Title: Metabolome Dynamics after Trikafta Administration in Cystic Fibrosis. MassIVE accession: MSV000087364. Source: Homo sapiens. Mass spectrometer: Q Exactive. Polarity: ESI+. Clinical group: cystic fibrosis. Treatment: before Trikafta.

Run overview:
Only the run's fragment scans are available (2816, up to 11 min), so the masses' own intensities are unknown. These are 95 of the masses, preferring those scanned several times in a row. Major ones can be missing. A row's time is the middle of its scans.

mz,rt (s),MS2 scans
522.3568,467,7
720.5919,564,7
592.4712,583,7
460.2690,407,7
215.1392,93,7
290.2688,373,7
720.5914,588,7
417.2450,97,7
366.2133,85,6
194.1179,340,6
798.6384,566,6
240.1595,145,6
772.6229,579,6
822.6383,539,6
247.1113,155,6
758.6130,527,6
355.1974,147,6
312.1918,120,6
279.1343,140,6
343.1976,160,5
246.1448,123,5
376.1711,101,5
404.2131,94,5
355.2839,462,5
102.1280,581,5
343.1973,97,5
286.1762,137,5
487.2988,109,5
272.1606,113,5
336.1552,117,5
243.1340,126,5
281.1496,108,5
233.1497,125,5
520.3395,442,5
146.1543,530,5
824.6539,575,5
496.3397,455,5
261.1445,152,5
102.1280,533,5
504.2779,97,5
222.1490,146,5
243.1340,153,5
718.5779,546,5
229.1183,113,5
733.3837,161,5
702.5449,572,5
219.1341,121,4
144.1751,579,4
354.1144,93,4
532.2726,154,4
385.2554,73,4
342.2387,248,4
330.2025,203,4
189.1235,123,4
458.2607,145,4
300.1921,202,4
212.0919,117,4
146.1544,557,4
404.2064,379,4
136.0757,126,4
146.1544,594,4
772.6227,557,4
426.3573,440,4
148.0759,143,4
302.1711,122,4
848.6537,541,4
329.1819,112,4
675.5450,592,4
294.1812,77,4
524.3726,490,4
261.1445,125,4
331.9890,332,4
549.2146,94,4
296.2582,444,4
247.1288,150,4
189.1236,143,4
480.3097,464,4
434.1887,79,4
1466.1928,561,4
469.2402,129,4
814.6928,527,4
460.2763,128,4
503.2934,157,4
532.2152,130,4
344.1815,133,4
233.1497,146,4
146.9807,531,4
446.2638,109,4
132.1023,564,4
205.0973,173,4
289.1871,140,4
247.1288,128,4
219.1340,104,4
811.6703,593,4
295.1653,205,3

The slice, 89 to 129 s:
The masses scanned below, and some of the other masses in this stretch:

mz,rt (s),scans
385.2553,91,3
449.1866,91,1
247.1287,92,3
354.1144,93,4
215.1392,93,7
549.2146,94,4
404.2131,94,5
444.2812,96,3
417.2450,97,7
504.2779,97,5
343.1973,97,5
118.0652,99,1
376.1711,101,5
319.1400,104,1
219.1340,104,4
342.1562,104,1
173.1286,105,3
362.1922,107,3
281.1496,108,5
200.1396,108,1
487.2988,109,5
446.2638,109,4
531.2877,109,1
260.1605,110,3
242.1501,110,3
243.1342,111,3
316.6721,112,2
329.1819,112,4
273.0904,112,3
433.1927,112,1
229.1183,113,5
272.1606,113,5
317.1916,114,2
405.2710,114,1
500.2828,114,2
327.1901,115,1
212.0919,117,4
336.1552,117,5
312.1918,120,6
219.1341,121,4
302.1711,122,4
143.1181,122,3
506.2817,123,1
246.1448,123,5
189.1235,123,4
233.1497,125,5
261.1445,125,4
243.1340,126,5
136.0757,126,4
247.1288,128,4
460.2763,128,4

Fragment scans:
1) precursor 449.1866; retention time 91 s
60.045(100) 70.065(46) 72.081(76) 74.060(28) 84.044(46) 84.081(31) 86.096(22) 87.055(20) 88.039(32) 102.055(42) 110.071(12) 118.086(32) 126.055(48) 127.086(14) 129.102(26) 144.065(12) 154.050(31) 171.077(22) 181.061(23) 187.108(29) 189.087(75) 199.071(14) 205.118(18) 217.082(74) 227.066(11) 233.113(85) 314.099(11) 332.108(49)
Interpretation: Ion C17H29N4O10+, likely [M+H]+ of C17H28N4O10; structure open. (p = 0.99). Likely class: Polypeptides.
Fragment ions: 60.045: C2H6NO+; 70.065: C4H8N+; 72.081: C4H10N+; 74.060: C3H8NO+; 84.044: C4H6NO+; 84.081: C5H10N+; 86.096: C5H12N+; 87.055: C3H7N2O+; 88.039: C3H6NO2+; 102.055: C4H8NO2+; 110.071: C5H8N3+; 118.086: C5H12NO2+; 126.055: C6H8NO2+; 127.086: C6H11N2O+; 129.102: C6H13N2O+; 144.065: C6H10NO3+; 154.050: C7H8NO3+; 171.077: C7H11N2O3+; 181.061: C8H9N2O3+; 187.108: C8H15N2O3+; 189.087: C7H13N2O4+; 199.071: C8H11N2O4+; 205.118: C8H17N2O4+; 217.082: C8H13N2O5+; 227.066: C9H11N2O5+; 233.113: C9H17N2O5+; 314.099: C12H16N3O7+; 332.108: C12H18N3O8+
Possible structures for C17H28N4O10 [M+H]+ (probability): CC(C)C(NC(=O)C(CC(=O)O)NC(=O)C(CCC(=O)O)NC(=O)C(N)CO)C(=O)O (in silico): 14%; something else: 86%

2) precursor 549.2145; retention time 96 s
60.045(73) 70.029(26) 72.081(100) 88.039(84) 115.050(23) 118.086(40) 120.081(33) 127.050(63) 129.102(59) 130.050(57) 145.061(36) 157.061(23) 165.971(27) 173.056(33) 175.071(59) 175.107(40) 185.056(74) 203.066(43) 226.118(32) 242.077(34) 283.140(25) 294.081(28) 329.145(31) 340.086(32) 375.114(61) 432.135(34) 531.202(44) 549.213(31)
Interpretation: Ion C20H33N6O12+, likely [M+H]+ of C20H32N6O12; structure open. (p = 0.96). Likely class: Polypeptides.
Fragment ions: 60.045: C2H6NO+; 70.029: C3H4NO+; 72.081: C4H10N+; 88.039: C3H6NO2+; 115.050: C4H7N2O2+; 118.086: C5H12NO2+; 120.081: C8H10N+; 127.050: C5H7N2O2+; 129.102: C6H13N2O+; 130.050: C5H8NO3+; 145.061: C5H9N2O3+; 157.061: C6H9N2O3+; 173.056: C6H9N2O4+; 175.071: C6H11N2O4+; 175.107: C7H15N2O3+; 185.056: C7H9N2O4+; 203.066: C7H11N2O5+; 226.118: C10H16N3O3+; 242.077: C9H12N3O5+; 294.081: C10H16NO9+; 375.114: C13H19N4O9+; 432.135: C15H22N5O10+; 531.202: C20H31N6O11+ loss of H2O; 549.213: C20H33N6O12+ precursor
Possible structures for C20H32N6O12 [M+H]+ (probability): CC(C)C(NC(=O)CNC(=O)C(CC(=O)O)NC(=O)CNC(=O)C(CO)NC(=O)C(N)CC(=O)O)C(=O)O (in silico): 6%; CC(C)C(NC(=O)CNC(=O)C(CC(=O)O)NC(=O)CNC(=O)C(CC(=O)O)NC(=O)C(N)CO)C(=O)O (in silico): 4%; something else: 90%

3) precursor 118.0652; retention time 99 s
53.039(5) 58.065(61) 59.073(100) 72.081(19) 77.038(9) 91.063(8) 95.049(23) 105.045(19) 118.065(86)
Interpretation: Composition C8H8N+; not identified further.

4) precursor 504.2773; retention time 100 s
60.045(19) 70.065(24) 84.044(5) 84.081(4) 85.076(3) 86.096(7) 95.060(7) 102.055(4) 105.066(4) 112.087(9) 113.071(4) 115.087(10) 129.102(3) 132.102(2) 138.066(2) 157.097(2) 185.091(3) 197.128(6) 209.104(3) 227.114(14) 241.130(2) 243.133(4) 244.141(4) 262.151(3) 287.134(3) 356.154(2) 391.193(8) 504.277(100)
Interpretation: Ion C20H38N7O8+, likely [M+H]+ of C20H37N7O8; structure open. (p = 0.98). Likely class: Polypeptides.
Fragment ions: 60.045: C2H6NO+; 70.065: C4H8N+; 84.044: C4H6NO+; 84.081: C5H10N+; 85.076: C4H9N2+; 86.096: C5H12N+; 95.060: C5H7N2+; 102.055: C4H8NO2+; 105.066: C3H9N2O2+; 112.087: C5H10N3+; 113.071: C5H9N2O+; 115.087: C5H11N2O+; 129.102: C6H13N2O+; 132.102: C6H14NO2+; 138.066: C6H8N3O+; 157.097: C7H13N2O2+; 185.091: C6H11N5O2+•; 197.128: C10H17N2O2+; 209.104: C9H13N4O2+; 227.114: C9H15N4O3+; 241.130: C10H17N4O3+; 243.133: C11H19N2O4+; 262.151: C9H20N5O4+; 287.134: C11H19N4O5+; 356.154: C9H22N7O8+; 391.193: C14H27N6O7+; 504.277: C20H38N7O8+ precursor

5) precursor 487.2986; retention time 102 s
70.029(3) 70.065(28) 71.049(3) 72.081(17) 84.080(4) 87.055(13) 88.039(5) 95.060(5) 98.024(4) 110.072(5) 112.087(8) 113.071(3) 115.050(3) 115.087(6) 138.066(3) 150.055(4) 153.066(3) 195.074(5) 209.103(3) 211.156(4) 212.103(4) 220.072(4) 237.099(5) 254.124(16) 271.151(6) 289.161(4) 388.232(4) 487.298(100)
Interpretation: Ion C20H39N8O6+, likely [M+H]+ of C20H38N8O6; structure open. (p = 0.99). Likely class: Polypeptides.
Fragment ions: 70.029: C3H4NO+; 70.065: C4H8N+; 71.049: C4H7O+; 72.081: C4H10N+; 84.080: C5H10N+; 87.055: C3H7N2O+; 88.039: C3H6NO2+; 95.060: C5H7N2+; 98.024: C4H4NO2+; 110.072: C5H8N3+; 112.087: C5H10N3+; 113.071: C5H9N2O+; 115.050: C4H7N2O2+; 115.087: C5H11N2O+; 138.066: C6H8N3O+; 150.055: C8H8NO2+; 153.066: C7H9N2O2+; 209.103: C9H13N4O2+; 211.156: C10H19N4O+; 212.103: C9H14N3O3+; 220.072: C10H10N3O3+; 237.099: C10H13N4O3+; 254.124: C10H16N5O3+; 271.151: C10H19N6O3+; 289.161: C10H21N6O4+; 487.298: C20H39N8O6+ precursor
Possible structures for C20H38N8O6 [M+H]+ (probability): CC(C)C(NC(=O)C(NC(=O)C(CCCNC(=N)N)NC(=O)C(N)CC(N)=O)C(C)C)C(=O)O (in silico): 17%; something else: 83%

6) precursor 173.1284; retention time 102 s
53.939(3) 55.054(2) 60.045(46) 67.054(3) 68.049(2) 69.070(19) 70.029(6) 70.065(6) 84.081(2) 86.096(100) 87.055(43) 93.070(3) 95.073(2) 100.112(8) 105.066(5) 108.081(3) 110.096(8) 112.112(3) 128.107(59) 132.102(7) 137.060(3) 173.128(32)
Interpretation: Composition C8H17N2O2+; not identified further. (p = 1.00). Likely class: Carboxylic acids and derivatives. May be an in-source fragment.
Fragment ions: 60.045: C2H6NO+; 69.070: C5H9+; 70.029: C3H4NO+; 70.065: C4H8N+; 86.096: C5H12N+ loss of C3H5NO2; 87.055: C3H7N2O+ loss of C5H10O; 100.112: C6H14N+ loss of C2H3NO2; 105.066: C3H9N2O2+ loss of C5H8; 110.096: C7H12N+ loss of CH5NO2; 128.107: C7H14NO+ loss of CH3NO; 132.102: C6H14NO2+ loss of C2H3N; 173.128: C8H17N2O2+ precursor

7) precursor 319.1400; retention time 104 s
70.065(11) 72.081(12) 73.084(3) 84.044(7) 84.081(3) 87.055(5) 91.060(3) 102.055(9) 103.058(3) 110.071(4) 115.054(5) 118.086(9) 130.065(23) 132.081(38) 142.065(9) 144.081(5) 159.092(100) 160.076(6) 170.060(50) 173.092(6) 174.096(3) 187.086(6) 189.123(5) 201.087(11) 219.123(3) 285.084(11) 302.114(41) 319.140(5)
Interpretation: Likely Trp-Asn, NC(=O)CC(NC(=O)C(N)Cc1c[nH]c2ccccc12)C(=O)O or a close isomer (C15H18N4O4, [M+H]+). (p = 0.75). Likely class: Carboxylic acids and derivatives.
Fragment ions: 70.065: C4H8N+; 72.081: C4H10N+; 84.044: C4H6NO+; 87.055: C3H7N2O+; 102.055: C4H8NO2+; 110.071: C5H8N3+; 115.054: C9H7+; 118.086: C5H12NO2+; 130.065: C9H8N+; 132.081: C9H10N+; 142.065: C10H8N+; 144.081: C10H10N+; 159.092: C10H11N2+; 160.076: C10H10NO+; 170.060: C11H8NO+; 173.092: C7H13N2O3+; 187.086: C11H11N2O+; 201.087: C8H13N2O4+; 302.114: C15H16N3O4+ loss of NH3; 319.140: C15H19N4O4+ precursor

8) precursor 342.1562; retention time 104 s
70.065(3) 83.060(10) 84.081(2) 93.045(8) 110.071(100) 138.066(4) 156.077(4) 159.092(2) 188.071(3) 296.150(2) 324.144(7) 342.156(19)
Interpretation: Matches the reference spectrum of His Trp from METLIN. Formula C17H19N5O3, ion [M+H]+, structure NC(Cc1c[nH]cn1)C(=O)NC(Cc1c[nH]c2ccccc12)C(=O)O. (Organic acids and derivatives > Carboxylic acids and derivatives).
Fragment ions: 83.060: C4H7N2+ (*Cc1c[nH]cn1); 110.071: C5H8N3+ histidine immonium; 138.066: C6H8N3O+ (*C(=O)C(N)Cc1c[nH]cn1); 156.077: C6H10N3O2+; 159.092: C10H11N2+ tryptophan immonium; 188.071: C11H10NO2+ (*C(Cc1c[nH]c2ccccc12)C(=O)O); 296.150: C16H18N5O+ loss of CH2O2; 324.144: C17H18N5O2+ loss of H2O; 342.156: C17H20N5O3+ precursor

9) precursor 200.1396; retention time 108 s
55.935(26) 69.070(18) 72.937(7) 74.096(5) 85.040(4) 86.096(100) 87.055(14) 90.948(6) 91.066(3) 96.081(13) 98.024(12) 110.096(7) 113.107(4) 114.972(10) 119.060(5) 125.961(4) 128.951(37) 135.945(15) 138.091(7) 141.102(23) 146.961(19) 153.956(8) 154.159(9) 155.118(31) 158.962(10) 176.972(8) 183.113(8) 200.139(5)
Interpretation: Ion formula probably C9H18N3O2+. The call may need more than this one scan. (p = 0.75).
Fragment ions: 69.070: C5H9+; 74.096: C4H12N+; 86.096: C5H12N+; 87.055: C3H7N2O+; 96.081: C6H10N+; 98.024: C4H4NO2+; 110.096: C7H12N+ loss of C2H6N2O2; 113.107: C6H13N2+ loss of C3H5NO2; 119.060: C7H7N2+; 138.091: C8H12NO+ loss of CH6N2O; 141.102: C7H13N2O+ loss of C2H5NO; 155.118: C8H15N2O+ loss of CH3NO; 183.113: C9H15N2O2+ loss of NH3; 200.139: C9H18N3O2+ precursor

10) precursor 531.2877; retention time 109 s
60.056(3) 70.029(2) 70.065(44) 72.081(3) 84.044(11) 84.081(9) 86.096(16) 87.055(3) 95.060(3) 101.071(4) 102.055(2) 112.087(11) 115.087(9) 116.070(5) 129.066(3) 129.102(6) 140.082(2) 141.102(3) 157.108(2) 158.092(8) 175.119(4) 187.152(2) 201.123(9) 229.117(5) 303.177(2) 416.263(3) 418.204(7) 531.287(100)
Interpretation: Small ions: 158.092 C6H12N3O2+, 157.108 C6H13N4O+, 129.066 C5H9N2O2+, 116.070 C5H10NO2+, 115.087 C5H11N2O+, 102.055 C4H8NO2+, 101.071 C4H9N2O+, 95.060 C5H7N2+, 87.055 C3H7N2O+, 86.096 C5H12N+, 84.081 C5H10N+, 84.044 C4H6NO+, 72.081 C4H10N+, 70.065 C4H8N+. Often a marker: 86.096 (leucine or isoleucine immonium), 84.081 (lysine or pipecolate immonium), 84.044 (glutamate or glutamine fragment); isomers are possible.

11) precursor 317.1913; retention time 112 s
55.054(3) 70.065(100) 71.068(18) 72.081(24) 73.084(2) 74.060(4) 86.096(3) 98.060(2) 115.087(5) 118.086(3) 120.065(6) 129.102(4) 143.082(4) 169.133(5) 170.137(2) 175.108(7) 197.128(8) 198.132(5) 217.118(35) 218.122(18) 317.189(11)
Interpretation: Small ions: 115.087 C5H11N2O+, 72.081 C4H10N+, 70.065 C4H8N+. Often a marker: 70.065 (proline immonium); isomers are possible.

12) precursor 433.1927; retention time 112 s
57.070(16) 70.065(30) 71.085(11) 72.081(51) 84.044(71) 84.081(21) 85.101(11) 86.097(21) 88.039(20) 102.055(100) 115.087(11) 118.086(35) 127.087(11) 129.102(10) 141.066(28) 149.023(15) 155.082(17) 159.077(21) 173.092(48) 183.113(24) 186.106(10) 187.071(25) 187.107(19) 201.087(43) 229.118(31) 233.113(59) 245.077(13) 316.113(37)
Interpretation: Ion C17H29N4O9+, likely [M+H]+ of C17H28N4O9; structure open. (p = 0.99). Likely class: Polypeptides.
Fragment ions: 57.070: C4H9+; 70.065: C4H8N+; 71.085: C5H11+; 72.081: C4H10N+; 84.044: C4H6NO+; 84.081: C5H10N+; 85.101: C6H13+; 86.097: C5H12N+; 88.039: C3H6NO2+; 102.055: C4H8NO2+; 115.087: C5H11N2O+; 118.086: C5H12NO2+; 127.087: C6H11N2O+; 129.102: C6H13N2O+; 141.066: C6H9N2O2+; 149.023: C8H5O3+; 155.082: C7H11N2O2+; 159.077: C6H11N2O3+; 173.092: C7H13N2O3+; 183.113: C9H15N2O2+; 187.071: C7H11N2O4+; 187.107: C8H15N2O3+; 201.087: C8H13N2O4+; 229.118: C10H17N2O4+; 233.113: C9H17N2O5+; 245.077: C9H13N2O6+; 316.113: C12H18N3O7+
Possible structures for C17H28N4O9 [M+H]+ (probability): CC(N)C(=O)NC(CCC(=O)O)C(=O)NC(CC(=O)O)C(=O)NC(C(=O)O)C(C)C (in silico): 14%; CC(N)C(=O)NC(CCC(=O)O)C(=O)NC(C(=O)NC(CC(=O)O)C(=O)O)C(C)C: 5%; CC(NC(=O)C(N)CCC(=O)O)C(=O)NC(CC(=O)O)C(=O)NC(C(=O)O)C(C)C (in silico): 4%; something else: 77%

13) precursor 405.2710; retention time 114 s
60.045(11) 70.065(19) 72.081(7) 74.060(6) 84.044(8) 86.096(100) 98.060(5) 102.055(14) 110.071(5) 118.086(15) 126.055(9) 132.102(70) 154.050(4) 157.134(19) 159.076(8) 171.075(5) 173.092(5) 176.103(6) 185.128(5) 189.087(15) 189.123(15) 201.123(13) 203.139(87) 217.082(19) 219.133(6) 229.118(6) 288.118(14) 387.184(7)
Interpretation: Composition C18H37N4O6+; not identified further. (p = 0.93).
Fragment ions: 60.045: C2H6NO+; 70.065: C4H8N+; 72.081: C4H10N+; 74.060: C3H8NO+; 84.044: C4H6NO+; 86.096: C5H12N+; 98.060: C5H8NO+; 102.055: C4H8NO2+; 110.071: C5H8N3+; 118.086: C5H12NO2+; 126.055: C6H8NO2+; 132.102: C6H14NO2+; 154.050: C7H8NO3+; 157.134: C8H17N2O+; 159.076: C6H11N2O3+; 171.075: C7H11N2O3+; 173.092: C7H13N2O3+; 176.103: C6H14N3O3+; 185.128: C9H17N2O2+; 189.087: C7H13N2O4+; 189.123: C8H17N2O3+; 201.123: C9H17N2O3+; 203.139: C9H19N2O3+; 217.082: C8H13N2O5+; 219.133: C9H19N2O4+; 229.118: C10H17N2O4+

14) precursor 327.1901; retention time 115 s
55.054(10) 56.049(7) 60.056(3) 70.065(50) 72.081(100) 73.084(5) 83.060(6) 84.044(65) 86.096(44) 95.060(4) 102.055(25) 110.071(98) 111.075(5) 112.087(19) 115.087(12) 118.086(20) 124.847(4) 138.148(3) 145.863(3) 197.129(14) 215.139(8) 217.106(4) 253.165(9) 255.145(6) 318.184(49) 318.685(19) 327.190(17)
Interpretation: Small ions: 118.086 C5H12NO2+, 115.087 C5H11N2O+, 112.087 C5H10N3+, 102.055 C4H8NO2+, 86.096 C5H12N+, 84.044 C4H6NO+, 83.060 C4H7N2+, 72.081 C4H10N+, 70.065 C4H8N+, 56.049 C3H6N+, 55.054 C4H7+. Often a marker: 86.096 (leucine or isoleucine immonium), 84.044 (glutamate or glutamine fragment), 70.065 (proline immonium); isomers are possible.

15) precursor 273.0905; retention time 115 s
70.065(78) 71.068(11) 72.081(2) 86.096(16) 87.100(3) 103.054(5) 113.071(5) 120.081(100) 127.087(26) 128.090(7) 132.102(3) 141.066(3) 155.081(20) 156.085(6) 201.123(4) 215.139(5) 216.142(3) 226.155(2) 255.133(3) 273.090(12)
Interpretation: Ion C11H17N2O4S+, likely [M+H]+ of C11H16N2O4S; structure open. (p = 0.98). Likely class: Carboxylic acids and derivatives.
Fragment ions: 70.065: C4H8N+; 86.096: C5H12N+; 103.054: C8H7+; 113.071: C5H9N2O+; 120.081: C8H10N+; 127.087: C6H11N2O+; 155.081: C7H11N2O2+; 273.090: C11H17N2O4S+ precursor
Possible structures for C11H16N2O4S [M+H]+ (probability): NC(Cc1ccccc1)C(=O)NCCS(=O)(=O)O (in silico): 22%; something else: 78%

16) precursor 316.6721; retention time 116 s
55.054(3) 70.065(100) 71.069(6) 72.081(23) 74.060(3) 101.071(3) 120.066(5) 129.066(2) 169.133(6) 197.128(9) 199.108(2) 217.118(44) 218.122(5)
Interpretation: Small ions: 72.081 C4H10N+, 70.065 C4H8N+. Often a marker: 70.065 (proline immonium); isomers are possible.

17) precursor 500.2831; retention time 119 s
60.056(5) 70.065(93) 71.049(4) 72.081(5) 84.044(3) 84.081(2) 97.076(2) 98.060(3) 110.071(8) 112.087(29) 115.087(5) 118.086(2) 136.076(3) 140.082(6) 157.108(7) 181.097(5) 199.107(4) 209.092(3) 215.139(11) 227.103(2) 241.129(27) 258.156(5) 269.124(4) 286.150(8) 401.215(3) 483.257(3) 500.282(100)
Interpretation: Ion C21H38N7O7+, likely [M+H]+ of C21H37N7O7; structure open. (p = 0.99). Likely class: Polypeptides.
Fragment ions: 70.065: C4H8N+; 71.049: C4H7O+; 72.081: C4H10N+; 110.071: C5H8N3+; 112.087: C5H10N3+; 115.087: C5H11N2O+; 140.082: C6H10N3O+; 157.108: C6H13N4O+; 181.097: C9H13N2O2+; 199.107: C9H15N2O3+; 215.139: C10H19N2O3+; 258.156: C10H20N5O3+; 286.150: C11H20N5O4+; 500.282: C21H38N7O7+ precursor
Possible structures for C21H37N7O7 [M+H]+ (probability): CC(C)C(NC(=O)C1CCCN1C(=O)C(CCC(=O)O)NC(=O)C(N)CCCNC(=N)N)C(=O)O (in silico): 17%; something else: 83%

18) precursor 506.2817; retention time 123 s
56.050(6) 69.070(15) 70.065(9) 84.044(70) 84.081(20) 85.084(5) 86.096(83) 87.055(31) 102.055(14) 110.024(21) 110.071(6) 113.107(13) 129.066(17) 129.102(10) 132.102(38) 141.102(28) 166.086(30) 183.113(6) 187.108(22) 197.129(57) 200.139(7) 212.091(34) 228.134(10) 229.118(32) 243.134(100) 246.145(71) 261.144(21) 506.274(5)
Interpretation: Ion formula probably C21H40N5O9+. (p = 0.53).
Fragment ions: 56.050: C3H6N+; 69.070: C5H9+; 70.065: C4H8N+; 84.044: C4H6NO+; 84.081: C5H10N+; 86.096: C5H12N+; 87.055: C3H7N2O+; 102.055: C4H8NO2+; 110.024: C5H4NO2+; 110.071: C5H8N3+; 113.107: C6H13N2+; 129.066: C5H9N2O2+; 129.102: C6H13N2O+; 132.102: C6H14NO2+; 141.102: C7H13N2O+; 166.086: C9H12NO2+; 183.113: C9H15N2O2+; 187.108: C8H15N2O3+; 197.129: C10H17N2O2+; 200.139: C9H18N3O2+; 212.091: C10H14NO4+; 228.134: C10H18N3O3+; 229.118: C10H17N2O4+; 243.134: C11H19N2O4+; 246.145: C10H20N3O4+; 261.144: C11H21N2O5+

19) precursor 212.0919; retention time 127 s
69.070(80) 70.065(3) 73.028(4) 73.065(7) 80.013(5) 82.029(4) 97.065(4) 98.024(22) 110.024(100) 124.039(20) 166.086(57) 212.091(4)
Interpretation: Composition C10H14NO4+; not identified further. (p = 1.00). Likely class: Carboxylic acids and derivatives.
Fragment ions: 69.070: C5H9+; 73.065: C4H9O+; 80.013: C4H2NO+; 82.029: C4H4NO+; 97.065: C6H9O+; 98.024: C4H4NO2+; 110.024: C5H4NO2+; 124.039: C6H6NO2+ loss of C4H8O2; 166.086: C9H12NO2+ loss of CH2O2; 212.091: C10H14NO4+ precursor

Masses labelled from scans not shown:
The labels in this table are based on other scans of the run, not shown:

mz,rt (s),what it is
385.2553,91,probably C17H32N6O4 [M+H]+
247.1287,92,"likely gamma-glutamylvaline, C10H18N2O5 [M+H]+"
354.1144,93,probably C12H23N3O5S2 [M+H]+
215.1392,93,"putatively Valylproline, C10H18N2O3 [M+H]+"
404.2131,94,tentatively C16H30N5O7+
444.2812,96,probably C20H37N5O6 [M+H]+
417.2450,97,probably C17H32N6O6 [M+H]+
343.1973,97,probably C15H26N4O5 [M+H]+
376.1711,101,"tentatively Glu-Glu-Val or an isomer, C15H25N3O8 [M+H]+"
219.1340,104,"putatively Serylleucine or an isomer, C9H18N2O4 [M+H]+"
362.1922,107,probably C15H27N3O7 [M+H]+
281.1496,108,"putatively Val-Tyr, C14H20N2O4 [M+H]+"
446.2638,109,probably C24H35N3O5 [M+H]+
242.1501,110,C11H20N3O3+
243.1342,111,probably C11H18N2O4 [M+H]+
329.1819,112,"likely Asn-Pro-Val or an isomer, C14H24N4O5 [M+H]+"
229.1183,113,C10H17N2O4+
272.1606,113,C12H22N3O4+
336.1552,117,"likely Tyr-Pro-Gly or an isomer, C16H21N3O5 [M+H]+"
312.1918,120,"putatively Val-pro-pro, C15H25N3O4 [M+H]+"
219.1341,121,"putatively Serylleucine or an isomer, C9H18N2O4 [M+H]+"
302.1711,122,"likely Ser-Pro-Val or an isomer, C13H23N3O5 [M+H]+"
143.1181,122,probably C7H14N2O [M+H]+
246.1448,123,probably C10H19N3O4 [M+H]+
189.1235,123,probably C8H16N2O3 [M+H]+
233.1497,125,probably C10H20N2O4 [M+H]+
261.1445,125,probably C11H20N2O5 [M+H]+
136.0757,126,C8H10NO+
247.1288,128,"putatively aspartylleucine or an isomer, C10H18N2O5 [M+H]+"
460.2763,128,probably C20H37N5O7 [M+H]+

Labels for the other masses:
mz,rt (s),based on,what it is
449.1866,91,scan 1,probably C17H28N4O10 [M+H]+
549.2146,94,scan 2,probably C20H32N6O12 [M+H]+
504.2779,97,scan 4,probably C20H37N7O8 [M+H]+
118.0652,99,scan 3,probably C8H8N+
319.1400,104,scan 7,"likely Trp-Asn or an isomer, C15H18N4O4 [M+H]+"
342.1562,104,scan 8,"putatively His Trp from METLIN, C17H19N5O3 [M+H]+"
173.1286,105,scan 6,C8H17N2O2+
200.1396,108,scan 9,tentatively C9H18N3O2+
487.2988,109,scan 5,probably C20H38N8O6 [M+H]+
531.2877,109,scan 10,unknown
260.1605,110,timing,probably [M+NH4]+ of the molecule that gives 243.1342 (C11H18N2O4)
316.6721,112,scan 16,unknown
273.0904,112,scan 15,probably C11H16N2O4S [M+H]+
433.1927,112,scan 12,probably C17H28N4O9 [M+H]+
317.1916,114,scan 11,unknown
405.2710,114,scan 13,C18H37N4O6+
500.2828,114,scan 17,probably C21H37N7O7 [M+H]+
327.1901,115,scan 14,unknown
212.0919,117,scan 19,C10H14NO4+
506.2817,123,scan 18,tentatively C21H40N5O9+
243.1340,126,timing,probably [M+H-H2O]+ of the molecule that gives 261.1445 (C11H20N2O5)

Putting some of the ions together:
- At 111 s, 2 masses probably come from one molecule, C11H18N2O4: 243.1342 [M+H]+ and 260.1605 [M+NH4]+.
- At 125 s, 2 masses probably come from one molecule, C11H20N2O5: 261.1445 [M+H]+ and 243.1340 [M+H-H2O]+.